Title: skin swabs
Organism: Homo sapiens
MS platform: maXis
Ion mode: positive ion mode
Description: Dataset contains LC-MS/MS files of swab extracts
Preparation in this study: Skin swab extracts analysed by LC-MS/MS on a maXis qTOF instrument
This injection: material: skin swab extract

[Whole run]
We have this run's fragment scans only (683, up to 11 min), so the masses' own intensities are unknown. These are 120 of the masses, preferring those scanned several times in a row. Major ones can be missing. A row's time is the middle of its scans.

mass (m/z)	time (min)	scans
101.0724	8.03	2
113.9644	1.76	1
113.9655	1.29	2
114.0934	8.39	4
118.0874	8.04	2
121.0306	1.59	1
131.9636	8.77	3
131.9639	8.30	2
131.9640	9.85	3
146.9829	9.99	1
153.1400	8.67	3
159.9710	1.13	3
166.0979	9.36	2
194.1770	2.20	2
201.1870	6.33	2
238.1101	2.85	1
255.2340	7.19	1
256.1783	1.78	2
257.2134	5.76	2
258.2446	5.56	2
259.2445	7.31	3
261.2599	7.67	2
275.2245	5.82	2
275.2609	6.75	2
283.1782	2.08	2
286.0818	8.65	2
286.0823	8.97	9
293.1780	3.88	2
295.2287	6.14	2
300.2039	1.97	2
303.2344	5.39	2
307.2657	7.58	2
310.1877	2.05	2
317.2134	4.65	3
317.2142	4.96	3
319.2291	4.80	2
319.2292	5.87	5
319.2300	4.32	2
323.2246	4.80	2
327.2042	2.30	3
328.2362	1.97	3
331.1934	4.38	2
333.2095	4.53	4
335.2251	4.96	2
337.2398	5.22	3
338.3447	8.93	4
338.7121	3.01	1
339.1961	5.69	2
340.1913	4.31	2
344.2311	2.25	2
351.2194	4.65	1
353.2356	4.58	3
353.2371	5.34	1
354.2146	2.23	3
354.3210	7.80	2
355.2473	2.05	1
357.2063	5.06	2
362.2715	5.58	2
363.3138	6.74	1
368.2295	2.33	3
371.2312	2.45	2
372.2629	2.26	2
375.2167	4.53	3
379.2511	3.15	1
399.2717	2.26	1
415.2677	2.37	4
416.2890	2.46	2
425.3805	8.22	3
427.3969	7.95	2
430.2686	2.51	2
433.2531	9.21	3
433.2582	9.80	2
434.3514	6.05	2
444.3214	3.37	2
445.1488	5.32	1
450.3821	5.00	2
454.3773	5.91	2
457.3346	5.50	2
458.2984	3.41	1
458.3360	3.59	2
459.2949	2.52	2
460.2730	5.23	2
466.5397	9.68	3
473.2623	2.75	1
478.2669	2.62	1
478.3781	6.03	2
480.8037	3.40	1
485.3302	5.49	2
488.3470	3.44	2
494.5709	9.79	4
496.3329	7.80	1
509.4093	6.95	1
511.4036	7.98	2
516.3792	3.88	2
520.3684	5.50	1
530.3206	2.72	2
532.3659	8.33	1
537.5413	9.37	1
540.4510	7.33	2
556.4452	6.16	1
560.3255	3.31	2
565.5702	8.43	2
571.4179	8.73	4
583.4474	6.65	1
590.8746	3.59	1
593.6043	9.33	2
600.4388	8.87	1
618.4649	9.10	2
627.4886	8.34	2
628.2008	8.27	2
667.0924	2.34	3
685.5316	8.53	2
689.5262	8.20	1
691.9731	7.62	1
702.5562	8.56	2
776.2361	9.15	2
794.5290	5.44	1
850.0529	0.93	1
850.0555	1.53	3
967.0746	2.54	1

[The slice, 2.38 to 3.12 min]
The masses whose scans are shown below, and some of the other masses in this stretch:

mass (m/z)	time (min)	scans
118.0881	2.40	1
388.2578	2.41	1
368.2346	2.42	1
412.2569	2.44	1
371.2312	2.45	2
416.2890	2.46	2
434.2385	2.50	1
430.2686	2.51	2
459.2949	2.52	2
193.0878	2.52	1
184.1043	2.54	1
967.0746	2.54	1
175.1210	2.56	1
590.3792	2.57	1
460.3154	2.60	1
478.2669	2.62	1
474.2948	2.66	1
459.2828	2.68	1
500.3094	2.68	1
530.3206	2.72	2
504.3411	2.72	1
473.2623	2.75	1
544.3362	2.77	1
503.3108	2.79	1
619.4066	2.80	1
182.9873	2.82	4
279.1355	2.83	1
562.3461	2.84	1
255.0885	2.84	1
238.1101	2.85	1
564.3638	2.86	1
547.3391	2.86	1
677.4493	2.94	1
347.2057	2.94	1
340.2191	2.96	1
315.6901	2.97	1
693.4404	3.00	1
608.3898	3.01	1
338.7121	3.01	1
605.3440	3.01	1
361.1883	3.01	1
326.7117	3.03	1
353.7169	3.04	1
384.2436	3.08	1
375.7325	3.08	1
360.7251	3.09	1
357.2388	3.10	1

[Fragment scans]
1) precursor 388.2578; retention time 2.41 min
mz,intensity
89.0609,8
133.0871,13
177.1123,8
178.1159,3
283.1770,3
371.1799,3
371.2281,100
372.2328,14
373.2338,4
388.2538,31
[M+NH4]+ of C16H34O9, probably Octaethylene glycol, OCCOCCOCCOCCOCCOCCOCCOCCO.
Peak formulas, by exact mass: 89.0609: C4H9O2+ (*CCOCCO); 133.0871: C6H13O3+ (*CCOCCOCCO); 177.1123: C8H17O4+ (*CCOCCOCCOCCO); 371.2281: C16H35O9+; 388.2538: precursor
Candidates for C16H34O9 [M+NH4]+, with the chance of each: Octaethylene glycol, OCCOCCOCCOCCOCCOCCOCCOCCO 0.89; other 0.11

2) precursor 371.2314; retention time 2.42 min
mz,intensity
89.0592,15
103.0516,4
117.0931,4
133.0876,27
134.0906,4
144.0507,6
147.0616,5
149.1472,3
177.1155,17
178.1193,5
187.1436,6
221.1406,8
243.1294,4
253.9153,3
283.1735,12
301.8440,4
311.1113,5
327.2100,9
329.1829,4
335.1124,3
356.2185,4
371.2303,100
Appears at about the same time as scan 1, and the two masses fit one molecule, C16H34O9, as [M+NH4]+ there and [M+H]+ here. That would make the ion C16H35O9+.

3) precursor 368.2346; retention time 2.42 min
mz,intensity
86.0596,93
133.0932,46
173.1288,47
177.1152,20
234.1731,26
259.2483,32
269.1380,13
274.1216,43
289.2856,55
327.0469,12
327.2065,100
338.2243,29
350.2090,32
Mass differences fit CH2O to 338.2243. Small ions: 86.0596 C4H8NO+.

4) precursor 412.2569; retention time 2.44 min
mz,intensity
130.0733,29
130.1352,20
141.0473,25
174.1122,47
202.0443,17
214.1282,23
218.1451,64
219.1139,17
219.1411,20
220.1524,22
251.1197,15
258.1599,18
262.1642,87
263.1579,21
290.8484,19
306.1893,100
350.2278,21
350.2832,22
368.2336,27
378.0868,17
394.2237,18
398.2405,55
Ion formula probably C18H38NO9+. This ion alone may not settle the call.

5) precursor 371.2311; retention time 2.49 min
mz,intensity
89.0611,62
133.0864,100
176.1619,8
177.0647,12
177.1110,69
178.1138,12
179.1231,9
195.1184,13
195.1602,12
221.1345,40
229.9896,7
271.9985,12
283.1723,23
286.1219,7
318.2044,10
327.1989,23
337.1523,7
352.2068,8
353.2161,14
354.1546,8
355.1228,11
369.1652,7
Comes out with scan 1, and the two masses fit one molecule, C16H34O9, as [M+NH4]+ there and [M+H]+ here. That would make the ion C16H35O9+.
Peak formulas, by exact mass: 89.0611: C4H9O2+; 133.0864: C6H13O3+; 177.1110: C8H17O4+; 195.1184: C15H15+; 283.1723: C12H27O7+; 327.1989: C14H31O8+; 353.2161: C16H33O8+

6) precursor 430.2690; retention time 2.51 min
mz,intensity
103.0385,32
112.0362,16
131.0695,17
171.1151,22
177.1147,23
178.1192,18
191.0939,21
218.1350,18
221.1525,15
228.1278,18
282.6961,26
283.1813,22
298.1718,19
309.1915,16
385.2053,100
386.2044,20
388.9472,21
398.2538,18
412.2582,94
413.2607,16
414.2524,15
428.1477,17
Mass differences fit H2O to 412.2582. Small ions: 103.0385 C4H7O3+.

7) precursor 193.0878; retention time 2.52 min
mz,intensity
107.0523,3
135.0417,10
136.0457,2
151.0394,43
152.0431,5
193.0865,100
Ion formula probably C11H13O3+. A better scan would help confirm this.
Peak formulas, by exact mass: 151.0394: C8H7O3+; 193.0865: precursor

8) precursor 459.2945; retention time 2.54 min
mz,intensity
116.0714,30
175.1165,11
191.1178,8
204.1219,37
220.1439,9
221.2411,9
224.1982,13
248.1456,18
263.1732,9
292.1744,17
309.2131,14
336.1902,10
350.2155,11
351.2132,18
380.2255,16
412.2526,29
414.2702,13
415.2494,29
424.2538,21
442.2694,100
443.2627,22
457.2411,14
Tentative formulas, best first: C25H39N4O4+ 0.38. Mass differences fit NH3 to 442.2694, H2O + NH3 to 424.2538, CH3NO to 414.2702. Small ions: 116.0714 C5H10NO2+.

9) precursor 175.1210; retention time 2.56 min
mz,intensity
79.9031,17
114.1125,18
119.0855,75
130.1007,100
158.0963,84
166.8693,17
Ion formula probably C6H15N4O2+. A better scan would help confirm this.

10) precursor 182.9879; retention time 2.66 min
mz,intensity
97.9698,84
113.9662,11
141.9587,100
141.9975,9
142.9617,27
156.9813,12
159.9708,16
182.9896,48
Reads as inorganic or metal-containing ion.

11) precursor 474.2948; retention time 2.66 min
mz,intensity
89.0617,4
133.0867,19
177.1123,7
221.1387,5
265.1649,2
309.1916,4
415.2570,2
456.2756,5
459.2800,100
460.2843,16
Tentative formulas, best first: C26H40N3O5+ 0.14.

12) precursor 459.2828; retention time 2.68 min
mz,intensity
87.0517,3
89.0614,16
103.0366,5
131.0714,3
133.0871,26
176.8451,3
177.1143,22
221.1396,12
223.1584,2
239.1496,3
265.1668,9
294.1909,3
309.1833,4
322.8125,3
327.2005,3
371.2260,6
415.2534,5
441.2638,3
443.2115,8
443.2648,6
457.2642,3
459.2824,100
[M+H]+ of C20H42O11, probably decaethylene glycol, OCCOCCOCCOCCOCCOCCOCCOCCOCCOCCO.
Peak formulas, by exact mass: 89.0614: C4H9O2+ (*CCOCCO); 131.0714: C6H11O3+; 133.0871: C6H13O3+ (*CCOCCOCCO); 221.1396: C10H21O5+ (*CCOCCOCCOCCOCCO); 239.1496: C10H23O6+ (*OCCOCCOCCOCCOCCO); 265.1668: C12H25O6+ (*CCOCCOCCOCCOCCOCCO); 327.2005: C14H31O8+ (*OCCOCCOCCOCCOCCOCCOCCO); 371.2260: C16H35O9+ (*OCCOCCOCCOCCOCCOCCOCCOCCO); 415.2534: C18H39O10+; 441.2638: C20H41O10+; 459.2824: precursor
Candidates for C20H42O11 [M+H]+, with the chance of each: decaethylene glycol, OCCOCCOCCOCCOCCOCCOCCOCCOCCOCCO 0.83; other 0.17

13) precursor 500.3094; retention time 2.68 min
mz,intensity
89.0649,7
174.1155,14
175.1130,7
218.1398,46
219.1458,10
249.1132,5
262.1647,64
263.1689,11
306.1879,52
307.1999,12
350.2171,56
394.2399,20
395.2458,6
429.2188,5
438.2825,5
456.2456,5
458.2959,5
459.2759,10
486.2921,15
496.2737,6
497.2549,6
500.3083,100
Ion formula probably C22H46NO11+. This ion alone may not settle the call.
Peak formulas, by exact mass: 175.1130: C12H15O+; 218.1398: C10H20NO4+; 249.1132: C14H17O4+; 262.1647: C12H24NO5+; 306.1879: C14H28NO6+; 350.2171: C16H32NO7+; 394.2399: C18H36NO8+; 456.2456: C19H38NO11+; 458.2959: C20H44NO10+; 459.2759: C20H43O11+; 486.2921: C21H44NO11+; 500.3083: precursor

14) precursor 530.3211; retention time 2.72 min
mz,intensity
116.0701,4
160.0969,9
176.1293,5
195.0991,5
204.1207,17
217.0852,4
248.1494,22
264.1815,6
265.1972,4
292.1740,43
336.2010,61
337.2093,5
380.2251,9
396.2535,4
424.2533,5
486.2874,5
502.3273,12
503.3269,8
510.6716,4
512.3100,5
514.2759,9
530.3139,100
Tentative formulas, best first: C27H49NO7P+ 0.62; C23H48NO12+ 0.26; C29H44N3O6+ 0.09. The first would be C27H48NO7P as [M+H]+. Under C27H49NO7P+: fragment formulas: 512.3100 C27H47NO6P+, 502.3273 C26H49NO6P+, 265.1972 C20H25+, 204.1207 C9H18NO4+, 195.0991 C11H15O3+, 176.1293 C8H18NO3+, 160.0969 C7H14NO3+, 116.0701 C5H10NO2+. Mass differences fit CO to 502.3273.

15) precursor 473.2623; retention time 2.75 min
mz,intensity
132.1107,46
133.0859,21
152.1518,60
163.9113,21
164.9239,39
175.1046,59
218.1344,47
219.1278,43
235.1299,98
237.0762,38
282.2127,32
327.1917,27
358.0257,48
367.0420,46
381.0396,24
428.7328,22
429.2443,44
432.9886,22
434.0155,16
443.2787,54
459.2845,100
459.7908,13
Ion formula probably C20H41O12+. A better scan would help confirm this. Some main peaks are unassigned, so the spectrum may be mixed.

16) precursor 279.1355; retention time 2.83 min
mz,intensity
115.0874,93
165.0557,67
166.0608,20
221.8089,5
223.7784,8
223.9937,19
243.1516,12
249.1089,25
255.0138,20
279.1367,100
Tentative formulas, best first: C14H19N2O4+ 0.10. Small ions: 115.0874 C5H11N2O+.

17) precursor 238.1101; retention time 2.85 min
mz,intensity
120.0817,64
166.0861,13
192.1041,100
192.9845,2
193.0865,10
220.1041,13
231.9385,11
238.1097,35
Composition C12H16NO4+; not identified further. A better scan would help confirm this.

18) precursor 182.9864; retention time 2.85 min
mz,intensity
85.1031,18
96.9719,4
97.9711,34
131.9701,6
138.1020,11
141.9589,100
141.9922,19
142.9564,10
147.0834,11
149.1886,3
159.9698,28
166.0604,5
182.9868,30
Reads as iron adduct ion (FeC5H7N2O2+).

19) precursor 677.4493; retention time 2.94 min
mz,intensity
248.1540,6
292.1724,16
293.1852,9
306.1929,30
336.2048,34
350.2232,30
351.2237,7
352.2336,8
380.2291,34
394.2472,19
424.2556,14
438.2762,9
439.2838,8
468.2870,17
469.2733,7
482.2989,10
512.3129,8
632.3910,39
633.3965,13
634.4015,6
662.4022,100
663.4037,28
Ion formula probably C36H61N4O8+.
Peak formulas, by exact mass: 293.1852: C16H25N2O3+; 350.2232: C22H28N3O+; 352.2336: C16H34NO7+; 380.2291: C17H34NO8+; 632.3910: C34H54N3O8+
Candidates for C36H60N4O8 [M+H]+, with the chance of each: COCCOCCOCCOCCOCCOCCNC(=O)CN1CC2(CCC(c3ccccc3)(N(C)C)CC2)N(CC2CCC2)C1=O 0.18; other 0.82

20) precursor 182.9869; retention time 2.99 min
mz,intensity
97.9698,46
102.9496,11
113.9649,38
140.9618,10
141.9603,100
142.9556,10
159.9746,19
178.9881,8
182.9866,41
Reads as inorganic or metal-containing ion.

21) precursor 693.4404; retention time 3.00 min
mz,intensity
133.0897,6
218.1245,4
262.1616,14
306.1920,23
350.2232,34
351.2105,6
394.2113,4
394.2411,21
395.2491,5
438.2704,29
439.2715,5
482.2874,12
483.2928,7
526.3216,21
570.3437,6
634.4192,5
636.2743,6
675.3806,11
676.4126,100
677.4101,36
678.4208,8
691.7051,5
Ion formula probably C30H65N2O15+. This ion alone may not settle the call.
Peak formulas, by exact mass: 306.1920: C14H28NO6+; 676.4126: C30H62NO15+; 677.4101: C29H61N2O15+

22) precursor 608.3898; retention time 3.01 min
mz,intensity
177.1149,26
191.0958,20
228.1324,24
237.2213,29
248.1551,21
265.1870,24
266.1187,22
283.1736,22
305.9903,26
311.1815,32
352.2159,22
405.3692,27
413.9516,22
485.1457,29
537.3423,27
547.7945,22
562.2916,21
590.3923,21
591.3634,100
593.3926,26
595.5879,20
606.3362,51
Ion formula probably C26H58NO14+. A better scan would help confirm this.

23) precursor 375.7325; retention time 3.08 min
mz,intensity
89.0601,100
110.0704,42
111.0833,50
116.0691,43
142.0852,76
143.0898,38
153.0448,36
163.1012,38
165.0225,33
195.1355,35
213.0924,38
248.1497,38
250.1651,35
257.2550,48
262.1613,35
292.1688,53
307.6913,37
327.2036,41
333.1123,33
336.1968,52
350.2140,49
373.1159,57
Small ions: 116.0691 C5H10NO2+, 89.0601 C4H9O2+.

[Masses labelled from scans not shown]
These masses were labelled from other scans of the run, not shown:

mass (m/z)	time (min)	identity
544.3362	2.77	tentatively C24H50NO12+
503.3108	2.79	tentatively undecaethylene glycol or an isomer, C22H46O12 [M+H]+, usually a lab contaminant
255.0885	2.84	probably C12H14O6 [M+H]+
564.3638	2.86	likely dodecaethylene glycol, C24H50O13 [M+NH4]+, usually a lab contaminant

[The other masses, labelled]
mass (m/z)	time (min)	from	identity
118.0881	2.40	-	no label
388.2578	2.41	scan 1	likely Octaethylene glycol, C16H34O9 [M+NH4]+, usually a lab contaminant
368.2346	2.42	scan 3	no label
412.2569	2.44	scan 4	tentatively C18H38NO9+
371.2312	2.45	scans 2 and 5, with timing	probably [M+H]+ of the molecule that gives 388.2578 (likely Octaethylene glycol), usually a lab contaminant
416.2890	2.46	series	likely a PEG-type polymer or detergent, in a series 44.026 Da apart in neutral mass
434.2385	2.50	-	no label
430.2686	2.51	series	likely a PEG-type polymer or detergent, in a series 44.026 Da apart in neutral mass
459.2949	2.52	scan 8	no label
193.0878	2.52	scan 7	tentatively C11H13O3+
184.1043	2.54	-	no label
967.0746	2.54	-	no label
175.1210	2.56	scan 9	tentatively C6H15N4O2+
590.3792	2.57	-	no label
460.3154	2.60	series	likely a PEG-type polymer or detergent, in a series 44.026 Da apart in neutral mass
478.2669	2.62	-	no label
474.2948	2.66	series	likely a PEG-type polymer or detergent, in a series 44.026 Da apart in neutral mass
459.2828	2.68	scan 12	likely decaethylene glycol, C20H42O11 [M+H]+, usually a lab contaminant
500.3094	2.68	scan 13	tentatively C22H46NO11+
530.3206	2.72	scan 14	no label
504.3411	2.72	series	likely a PEG-type polymer or detergent, in a series 44.026 Da apart in neutral mass
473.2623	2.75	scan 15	tentatively C20H41O12+ (the spectrum may be mixed)
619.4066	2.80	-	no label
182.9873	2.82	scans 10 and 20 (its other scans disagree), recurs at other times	probably an inorganic or metal-containing ion (perhaps background, or a peak's tail)
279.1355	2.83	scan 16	no label
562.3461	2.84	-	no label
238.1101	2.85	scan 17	probably C12H16NO4+
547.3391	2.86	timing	probably [M+H]+ of the molecule that gives 564.3638 (likely dodecaethylene glycol), usually a lab contaminant
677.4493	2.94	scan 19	tentatively C36H61N4O8+
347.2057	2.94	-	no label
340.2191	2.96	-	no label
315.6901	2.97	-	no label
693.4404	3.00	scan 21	tentatively C30H65N2O15+
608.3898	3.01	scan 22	tentatively C26H58NO14+
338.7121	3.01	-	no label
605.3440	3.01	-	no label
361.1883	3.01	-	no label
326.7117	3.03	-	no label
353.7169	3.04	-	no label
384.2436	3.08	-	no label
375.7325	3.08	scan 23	no label
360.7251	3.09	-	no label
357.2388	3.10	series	likely a PEG-type polymer or detergent, in a series 44.026 Da apart in neutral mass

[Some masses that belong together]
- At 2.41 min, 2 masses probably come from one molecule, likely Octaethylene glycol (C16H34O9), usually a lab contaminant: 388.2578 [M+NH4]+ and 371.2312 [M+H]+.
- At 2.86 min, 2 masses probably come from one molecule, likely dodecaethylene glycol (C24H50O13), usually a lab contaminant: 564.3638 [M+NH4]+ and 547.3391 [M+H]+.